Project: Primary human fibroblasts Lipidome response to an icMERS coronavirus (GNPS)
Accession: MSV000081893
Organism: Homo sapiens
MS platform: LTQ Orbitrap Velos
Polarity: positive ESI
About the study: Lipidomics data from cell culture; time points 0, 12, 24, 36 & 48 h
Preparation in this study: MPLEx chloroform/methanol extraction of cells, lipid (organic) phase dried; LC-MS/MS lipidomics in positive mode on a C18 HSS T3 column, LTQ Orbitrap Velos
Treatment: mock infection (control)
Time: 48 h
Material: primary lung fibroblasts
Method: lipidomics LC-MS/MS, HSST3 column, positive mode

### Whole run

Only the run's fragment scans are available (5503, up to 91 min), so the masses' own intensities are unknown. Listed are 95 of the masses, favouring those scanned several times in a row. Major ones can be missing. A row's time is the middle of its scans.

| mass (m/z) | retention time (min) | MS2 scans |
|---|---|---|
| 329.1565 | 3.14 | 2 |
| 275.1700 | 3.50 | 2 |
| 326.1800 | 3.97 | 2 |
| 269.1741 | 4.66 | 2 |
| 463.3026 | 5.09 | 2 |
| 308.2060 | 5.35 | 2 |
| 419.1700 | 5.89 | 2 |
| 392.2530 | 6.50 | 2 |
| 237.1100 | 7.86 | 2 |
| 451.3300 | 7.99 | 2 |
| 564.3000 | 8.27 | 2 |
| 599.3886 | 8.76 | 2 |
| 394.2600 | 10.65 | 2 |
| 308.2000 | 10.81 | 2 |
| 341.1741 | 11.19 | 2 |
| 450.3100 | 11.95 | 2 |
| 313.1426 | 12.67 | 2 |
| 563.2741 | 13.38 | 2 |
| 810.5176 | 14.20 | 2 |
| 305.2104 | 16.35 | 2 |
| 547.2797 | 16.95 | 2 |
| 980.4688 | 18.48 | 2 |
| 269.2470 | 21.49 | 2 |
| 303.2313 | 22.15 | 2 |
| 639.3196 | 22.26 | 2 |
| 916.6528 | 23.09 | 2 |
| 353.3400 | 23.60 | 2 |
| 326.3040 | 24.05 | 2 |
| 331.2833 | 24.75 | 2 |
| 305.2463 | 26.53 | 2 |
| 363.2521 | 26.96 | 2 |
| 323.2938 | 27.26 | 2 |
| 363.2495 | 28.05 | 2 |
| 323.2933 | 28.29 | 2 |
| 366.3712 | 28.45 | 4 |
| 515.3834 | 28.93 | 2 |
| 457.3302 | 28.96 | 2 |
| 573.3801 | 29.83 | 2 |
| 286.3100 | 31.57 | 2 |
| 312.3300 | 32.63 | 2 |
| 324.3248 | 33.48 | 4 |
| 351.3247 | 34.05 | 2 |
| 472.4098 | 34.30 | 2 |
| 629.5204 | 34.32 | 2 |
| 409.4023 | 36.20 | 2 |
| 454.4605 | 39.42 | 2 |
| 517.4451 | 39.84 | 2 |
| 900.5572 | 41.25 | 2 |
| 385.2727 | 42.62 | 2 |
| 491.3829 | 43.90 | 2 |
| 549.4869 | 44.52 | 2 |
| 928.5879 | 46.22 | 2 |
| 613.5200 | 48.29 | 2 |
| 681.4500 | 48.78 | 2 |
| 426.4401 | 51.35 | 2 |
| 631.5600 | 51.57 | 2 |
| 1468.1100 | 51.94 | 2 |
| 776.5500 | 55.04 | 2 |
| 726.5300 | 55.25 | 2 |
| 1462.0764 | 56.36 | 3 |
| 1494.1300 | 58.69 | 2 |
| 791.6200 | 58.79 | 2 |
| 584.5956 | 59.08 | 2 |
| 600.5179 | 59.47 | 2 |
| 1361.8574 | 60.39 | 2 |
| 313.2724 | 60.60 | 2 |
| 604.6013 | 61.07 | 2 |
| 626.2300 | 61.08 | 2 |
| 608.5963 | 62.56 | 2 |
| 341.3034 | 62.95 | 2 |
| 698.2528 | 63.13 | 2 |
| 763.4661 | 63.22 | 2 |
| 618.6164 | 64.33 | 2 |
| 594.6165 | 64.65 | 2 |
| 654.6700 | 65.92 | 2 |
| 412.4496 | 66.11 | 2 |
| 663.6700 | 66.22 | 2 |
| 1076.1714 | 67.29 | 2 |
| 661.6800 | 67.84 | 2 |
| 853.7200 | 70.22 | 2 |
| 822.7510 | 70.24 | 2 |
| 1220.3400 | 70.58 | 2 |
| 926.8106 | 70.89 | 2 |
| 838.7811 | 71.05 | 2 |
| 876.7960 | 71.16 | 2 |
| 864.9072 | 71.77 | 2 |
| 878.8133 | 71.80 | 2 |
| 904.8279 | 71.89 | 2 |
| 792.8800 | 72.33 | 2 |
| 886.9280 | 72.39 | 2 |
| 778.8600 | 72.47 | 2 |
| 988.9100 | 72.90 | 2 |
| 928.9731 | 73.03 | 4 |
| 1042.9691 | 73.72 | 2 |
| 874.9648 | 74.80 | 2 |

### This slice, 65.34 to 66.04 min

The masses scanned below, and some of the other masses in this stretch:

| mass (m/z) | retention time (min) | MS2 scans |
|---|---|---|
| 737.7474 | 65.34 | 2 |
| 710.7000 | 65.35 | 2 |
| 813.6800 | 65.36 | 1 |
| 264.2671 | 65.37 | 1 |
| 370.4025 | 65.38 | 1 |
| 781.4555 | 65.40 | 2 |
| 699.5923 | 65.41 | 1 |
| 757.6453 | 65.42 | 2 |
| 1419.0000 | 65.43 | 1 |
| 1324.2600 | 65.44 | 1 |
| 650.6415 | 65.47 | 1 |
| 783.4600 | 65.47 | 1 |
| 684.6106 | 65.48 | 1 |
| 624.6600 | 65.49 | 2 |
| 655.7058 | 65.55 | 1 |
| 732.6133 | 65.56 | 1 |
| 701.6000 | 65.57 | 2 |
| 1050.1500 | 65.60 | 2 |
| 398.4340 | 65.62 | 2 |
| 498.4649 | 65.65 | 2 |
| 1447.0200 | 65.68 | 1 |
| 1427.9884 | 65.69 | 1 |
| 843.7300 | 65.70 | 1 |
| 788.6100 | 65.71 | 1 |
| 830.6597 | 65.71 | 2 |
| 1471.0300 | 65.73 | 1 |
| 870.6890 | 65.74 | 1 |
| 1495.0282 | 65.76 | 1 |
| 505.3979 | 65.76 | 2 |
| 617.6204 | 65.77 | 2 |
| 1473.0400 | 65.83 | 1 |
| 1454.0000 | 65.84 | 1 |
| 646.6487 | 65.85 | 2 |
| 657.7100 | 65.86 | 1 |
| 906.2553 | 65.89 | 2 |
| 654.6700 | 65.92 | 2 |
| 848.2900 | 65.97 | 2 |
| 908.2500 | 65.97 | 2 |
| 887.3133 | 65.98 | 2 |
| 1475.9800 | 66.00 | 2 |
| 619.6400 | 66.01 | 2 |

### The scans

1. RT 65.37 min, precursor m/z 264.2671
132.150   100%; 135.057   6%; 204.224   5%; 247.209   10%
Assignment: Ion formula probably C18H34N+. Possibly formed in the source. Much of the strong signal is not assigned to this ion.

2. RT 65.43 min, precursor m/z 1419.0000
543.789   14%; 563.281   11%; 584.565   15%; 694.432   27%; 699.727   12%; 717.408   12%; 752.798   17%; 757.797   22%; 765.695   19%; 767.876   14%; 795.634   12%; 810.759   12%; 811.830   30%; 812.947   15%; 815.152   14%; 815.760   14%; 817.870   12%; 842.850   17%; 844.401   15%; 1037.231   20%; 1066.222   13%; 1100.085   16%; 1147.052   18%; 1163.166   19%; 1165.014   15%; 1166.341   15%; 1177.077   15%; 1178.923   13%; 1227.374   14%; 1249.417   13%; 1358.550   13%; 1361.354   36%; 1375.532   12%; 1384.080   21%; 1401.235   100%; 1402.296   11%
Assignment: Ion formula probably C77H146NO17P2+. Much of the strong signal is not assigned to this ion.

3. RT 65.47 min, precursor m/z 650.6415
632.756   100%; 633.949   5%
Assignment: Ion formula probably C42H84NO3+.

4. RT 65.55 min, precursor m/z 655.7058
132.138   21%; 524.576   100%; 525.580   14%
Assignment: Reads as inorganic or metal-containing ion. Estimated probability 0.80.

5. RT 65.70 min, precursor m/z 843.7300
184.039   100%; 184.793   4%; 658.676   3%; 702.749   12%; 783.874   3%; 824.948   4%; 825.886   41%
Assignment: Ion formula probably C49H100N2O6P+.

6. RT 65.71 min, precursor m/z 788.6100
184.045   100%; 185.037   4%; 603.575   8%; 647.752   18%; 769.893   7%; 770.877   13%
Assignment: Ion formula probably C44H87NO8P+. This scan alone may not settle the call.

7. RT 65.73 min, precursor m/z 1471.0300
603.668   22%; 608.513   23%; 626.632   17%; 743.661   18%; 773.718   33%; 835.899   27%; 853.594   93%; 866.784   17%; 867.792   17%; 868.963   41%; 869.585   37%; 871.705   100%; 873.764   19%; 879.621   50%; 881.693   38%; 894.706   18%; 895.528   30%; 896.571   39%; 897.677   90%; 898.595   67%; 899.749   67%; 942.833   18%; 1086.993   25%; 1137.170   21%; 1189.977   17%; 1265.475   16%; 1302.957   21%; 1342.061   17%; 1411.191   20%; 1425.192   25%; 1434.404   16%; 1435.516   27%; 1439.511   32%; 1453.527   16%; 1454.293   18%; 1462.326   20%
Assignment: Ion formula probably C81H150NO17P2+. Much of the strong signal is not assigned to this ion.

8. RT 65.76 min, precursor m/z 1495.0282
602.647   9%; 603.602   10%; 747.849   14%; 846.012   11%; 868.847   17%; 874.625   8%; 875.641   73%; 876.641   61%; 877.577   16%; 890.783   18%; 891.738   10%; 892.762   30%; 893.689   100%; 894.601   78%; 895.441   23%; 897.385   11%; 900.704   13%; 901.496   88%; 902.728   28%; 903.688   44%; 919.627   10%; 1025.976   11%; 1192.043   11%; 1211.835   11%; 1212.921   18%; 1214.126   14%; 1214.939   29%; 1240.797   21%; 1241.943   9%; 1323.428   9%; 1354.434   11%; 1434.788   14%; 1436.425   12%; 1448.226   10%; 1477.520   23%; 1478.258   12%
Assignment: Ion formula probably C83H150NO17P2+. Much of the strong signal is not assigned to this ion.

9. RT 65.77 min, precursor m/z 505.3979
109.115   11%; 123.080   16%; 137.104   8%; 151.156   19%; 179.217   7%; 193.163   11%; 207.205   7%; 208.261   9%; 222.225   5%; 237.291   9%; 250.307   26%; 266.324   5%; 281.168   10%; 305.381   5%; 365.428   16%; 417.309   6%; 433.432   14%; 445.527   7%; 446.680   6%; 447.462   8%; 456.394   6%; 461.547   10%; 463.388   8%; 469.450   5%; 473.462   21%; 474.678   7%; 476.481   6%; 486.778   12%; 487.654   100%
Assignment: Ion formula probably C30H53N2O4+. This scan alone may not settle the call. Much of the strong signal is not assigned to this ion.

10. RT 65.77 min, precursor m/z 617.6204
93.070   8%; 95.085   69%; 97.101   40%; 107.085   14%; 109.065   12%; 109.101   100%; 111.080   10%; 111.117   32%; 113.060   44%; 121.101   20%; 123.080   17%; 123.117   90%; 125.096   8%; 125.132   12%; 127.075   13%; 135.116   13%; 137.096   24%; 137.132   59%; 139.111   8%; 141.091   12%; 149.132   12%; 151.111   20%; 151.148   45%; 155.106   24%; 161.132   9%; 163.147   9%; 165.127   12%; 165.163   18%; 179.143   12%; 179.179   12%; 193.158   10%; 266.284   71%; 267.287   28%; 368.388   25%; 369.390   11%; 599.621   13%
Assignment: Small ions: 165.163 C12H21+, 163.147 C12H19+, 161.132 C12H17+, 151.148 C11H19+, 149.132 C11H17+, 141.091 C8H13O2+, 139.111 C9H15O+, 137.132 C10H17+, 135.116 C10H15+, 127.075 C7H11O2+, 125.132 C9H17+, 123.117 C9H15+, 123.080 C8H11O+, 121.101 C9H13+, 113.060 C6H9O2+, 111.117 C8H15+, 109.101 C8H13+, 109.065 C7H9O+, 107.085 C8H11+, 97.101 C7H13+, 95.085 C7H11+, 93.070 C7H9+. No formula scored well. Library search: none.

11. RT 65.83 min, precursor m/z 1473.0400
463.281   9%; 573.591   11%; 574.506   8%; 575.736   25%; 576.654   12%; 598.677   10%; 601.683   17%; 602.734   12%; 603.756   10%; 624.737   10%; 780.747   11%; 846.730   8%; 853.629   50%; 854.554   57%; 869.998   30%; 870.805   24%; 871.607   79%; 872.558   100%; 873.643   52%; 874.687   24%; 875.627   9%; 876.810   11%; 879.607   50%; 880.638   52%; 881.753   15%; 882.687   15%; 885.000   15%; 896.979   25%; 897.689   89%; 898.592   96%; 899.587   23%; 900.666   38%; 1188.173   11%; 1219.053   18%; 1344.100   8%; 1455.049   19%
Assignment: Ion formula probably C81H150NO17P2+. What was isolated is the M+2 isotope of that ion.

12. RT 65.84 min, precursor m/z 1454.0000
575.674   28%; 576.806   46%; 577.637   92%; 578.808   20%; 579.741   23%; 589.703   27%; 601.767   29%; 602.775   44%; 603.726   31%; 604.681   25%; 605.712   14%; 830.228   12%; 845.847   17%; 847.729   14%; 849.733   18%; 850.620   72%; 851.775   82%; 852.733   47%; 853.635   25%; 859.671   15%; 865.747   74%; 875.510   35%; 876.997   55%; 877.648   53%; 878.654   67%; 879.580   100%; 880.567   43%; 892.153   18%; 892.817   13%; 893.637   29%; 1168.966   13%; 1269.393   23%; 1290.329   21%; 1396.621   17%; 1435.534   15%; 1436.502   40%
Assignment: Ion formula probably C81H147O17P2+. This ion alone may not settle the call. Much of the strong signal is not assigned to this ion.

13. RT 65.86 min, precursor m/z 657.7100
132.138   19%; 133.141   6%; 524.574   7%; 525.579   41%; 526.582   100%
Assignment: Reads as inorganic or metal-containing ion. Estimated probability 0.80.

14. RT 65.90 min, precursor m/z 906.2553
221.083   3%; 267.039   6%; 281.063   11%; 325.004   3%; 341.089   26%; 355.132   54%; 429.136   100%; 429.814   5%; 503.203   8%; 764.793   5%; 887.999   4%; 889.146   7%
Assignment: Reads as siloxane background ion. This scan alone may not settle the call. Estimated probability 0.93.

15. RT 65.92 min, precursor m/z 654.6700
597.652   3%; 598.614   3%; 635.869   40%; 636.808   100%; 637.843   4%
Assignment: Reads as inorganic or metal-containing ion. Estimated probability 0.80.

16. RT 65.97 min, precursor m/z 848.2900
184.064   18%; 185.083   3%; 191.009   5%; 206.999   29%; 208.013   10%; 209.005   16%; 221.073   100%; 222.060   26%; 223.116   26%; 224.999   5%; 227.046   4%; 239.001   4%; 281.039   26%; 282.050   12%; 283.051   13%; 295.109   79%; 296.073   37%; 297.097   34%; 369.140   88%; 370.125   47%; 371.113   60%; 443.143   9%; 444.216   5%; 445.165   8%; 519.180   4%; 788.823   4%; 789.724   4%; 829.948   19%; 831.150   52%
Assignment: Reads as siloxane background ion. This scan alone may not settle the call. Estimated probability 0.93.

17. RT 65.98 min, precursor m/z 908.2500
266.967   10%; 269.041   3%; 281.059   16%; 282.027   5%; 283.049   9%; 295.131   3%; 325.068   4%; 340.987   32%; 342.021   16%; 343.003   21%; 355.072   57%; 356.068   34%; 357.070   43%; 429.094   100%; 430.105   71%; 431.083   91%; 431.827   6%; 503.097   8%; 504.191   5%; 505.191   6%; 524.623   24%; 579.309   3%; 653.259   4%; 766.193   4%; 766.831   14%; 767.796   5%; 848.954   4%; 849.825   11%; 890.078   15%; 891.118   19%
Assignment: Reads as siloxane background ion. This scan alone may not settle the call. Estimated probability 0.93.

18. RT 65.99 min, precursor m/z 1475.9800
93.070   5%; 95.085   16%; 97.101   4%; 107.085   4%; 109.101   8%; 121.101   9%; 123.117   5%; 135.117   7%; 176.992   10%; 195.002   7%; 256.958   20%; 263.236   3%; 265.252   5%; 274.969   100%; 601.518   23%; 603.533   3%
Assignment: Ion formula probably C81H146NaO17P2+. Estimated probability 0.71. Class: Glycerophospholipids.
Peaks: 274.969 C3H10NaO9P2+; 265.252 C18H33O+; 256.958 C3H8NaO8P2+; 195.002 C3H9NaO6P+; 176.992 C3H7NaO5P+; 135.117 C10H15+; 123.117 C9H15+; 121.101 C9H13+; 109.101 C8H13+; 107.085 C8H11+; 95.085 C7H11+; 93.070 C7H9+

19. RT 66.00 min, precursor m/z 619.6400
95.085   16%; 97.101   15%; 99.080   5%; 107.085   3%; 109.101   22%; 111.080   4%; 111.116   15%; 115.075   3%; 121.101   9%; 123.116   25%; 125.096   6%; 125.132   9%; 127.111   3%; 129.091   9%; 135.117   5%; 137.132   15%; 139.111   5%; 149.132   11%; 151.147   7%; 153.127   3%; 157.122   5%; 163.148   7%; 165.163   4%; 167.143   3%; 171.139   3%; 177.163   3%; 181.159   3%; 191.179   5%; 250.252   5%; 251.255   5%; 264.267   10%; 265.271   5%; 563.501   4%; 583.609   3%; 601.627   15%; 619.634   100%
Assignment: Ion C42H83O2+, likely [M+H]+ of C42H82O2; structure open. Estimated probability 0.86.
Peaks: 619.634 C42H83O2+ (precursor); 601.627 C42H81O+ loss of H2O; 191.179 C14H23+; 181.159 C12H21O+; 177.163 C13H21+; 167.143 C11H19O+; 165.163 C12H21+; 163.148 C12H19+; 157.122 C9H17O2+; 153.127 C10H17O+; 151.147 C11H19+; 149.132 C11H17+; 139.111 C9H15O+; 137.132 C10H17+; 135.117 C10H15+; 129.091 C7H13O2+; 127.111 C8H15O+; 125.132 C9H17+; 125.096 C8H13O+; 123.116 C9H15+; 121.101 C9H13+; 115.075 C6H11O2+; 111.116 C8H15+; 111.080 C7H11O+; 109.101 C8H13+; 107.085 C8H11+; 99.080 C6H11O+; 97.101 C7H13+; 95.085 C7H11+

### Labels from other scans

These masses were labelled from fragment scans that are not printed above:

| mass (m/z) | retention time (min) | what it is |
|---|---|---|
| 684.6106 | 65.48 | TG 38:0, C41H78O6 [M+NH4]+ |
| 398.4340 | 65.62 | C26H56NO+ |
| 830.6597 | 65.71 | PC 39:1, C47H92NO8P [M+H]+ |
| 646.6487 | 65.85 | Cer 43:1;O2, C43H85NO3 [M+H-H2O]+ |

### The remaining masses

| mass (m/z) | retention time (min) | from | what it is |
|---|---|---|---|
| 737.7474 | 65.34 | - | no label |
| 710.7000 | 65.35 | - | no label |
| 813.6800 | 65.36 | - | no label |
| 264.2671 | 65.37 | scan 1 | tentatively C18H34N+ (the spectrum may be mixed) |
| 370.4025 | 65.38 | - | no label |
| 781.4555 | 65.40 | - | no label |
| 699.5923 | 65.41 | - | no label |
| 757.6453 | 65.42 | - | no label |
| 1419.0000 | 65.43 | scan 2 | tentatively C77H146NO17P2+ (the spectrum may be mixed) |
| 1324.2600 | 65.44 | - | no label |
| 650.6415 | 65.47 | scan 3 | tentatively C42H84NO3+ |
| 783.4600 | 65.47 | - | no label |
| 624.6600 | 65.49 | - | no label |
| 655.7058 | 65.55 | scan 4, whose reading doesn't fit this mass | no label |
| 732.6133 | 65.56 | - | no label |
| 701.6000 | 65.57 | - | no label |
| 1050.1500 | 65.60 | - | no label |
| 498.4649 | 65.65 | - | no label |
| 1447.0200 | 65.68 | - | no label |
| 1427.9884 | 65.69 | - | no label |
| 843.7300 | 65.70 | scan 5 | tentatively C49H100N2O6P+ |
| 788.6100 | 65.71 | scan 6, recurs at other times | tentatively C44H87NO8P+ (perhaps background, or a peak's tail) |
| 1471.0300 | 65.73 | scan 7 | tentatively C81H150NO17P2+ (the spectrum may be mixed) |
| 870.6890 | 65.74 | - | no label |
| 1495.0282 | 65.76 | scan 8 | tentatively C83H150NO17P2+ (the spectrum may be mixed) |
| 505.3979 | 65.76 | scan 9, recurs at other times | tentatively C30H53N2O4+ (the spectrum may be mixed) (perhaps background, or a peak's tail) |
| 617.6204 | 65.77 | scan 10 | no label |
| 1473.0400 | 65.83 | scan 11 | perhaps an isotope peak of C81H150NO17P2+ |
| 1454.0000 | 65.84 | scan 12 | tentatively C81H147O17P2+ (the spectrum may be mixed) |
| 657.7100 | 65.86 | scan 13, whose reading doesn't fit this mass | no label |
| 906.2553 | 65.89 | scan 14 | probably a siloxane background ion |
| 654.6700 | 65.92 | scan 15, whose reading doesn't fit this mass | no label |
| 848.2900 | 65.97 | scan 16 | probably a siloxane background ion |
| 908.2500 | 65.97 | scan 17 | probably a siloxane background ion |
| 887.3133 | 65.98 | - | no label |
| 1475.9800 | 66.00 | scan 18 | tentatively C81H146NaO17P2+ |
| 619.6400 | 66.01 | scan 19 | probably C42H82O2 [M+H]+ |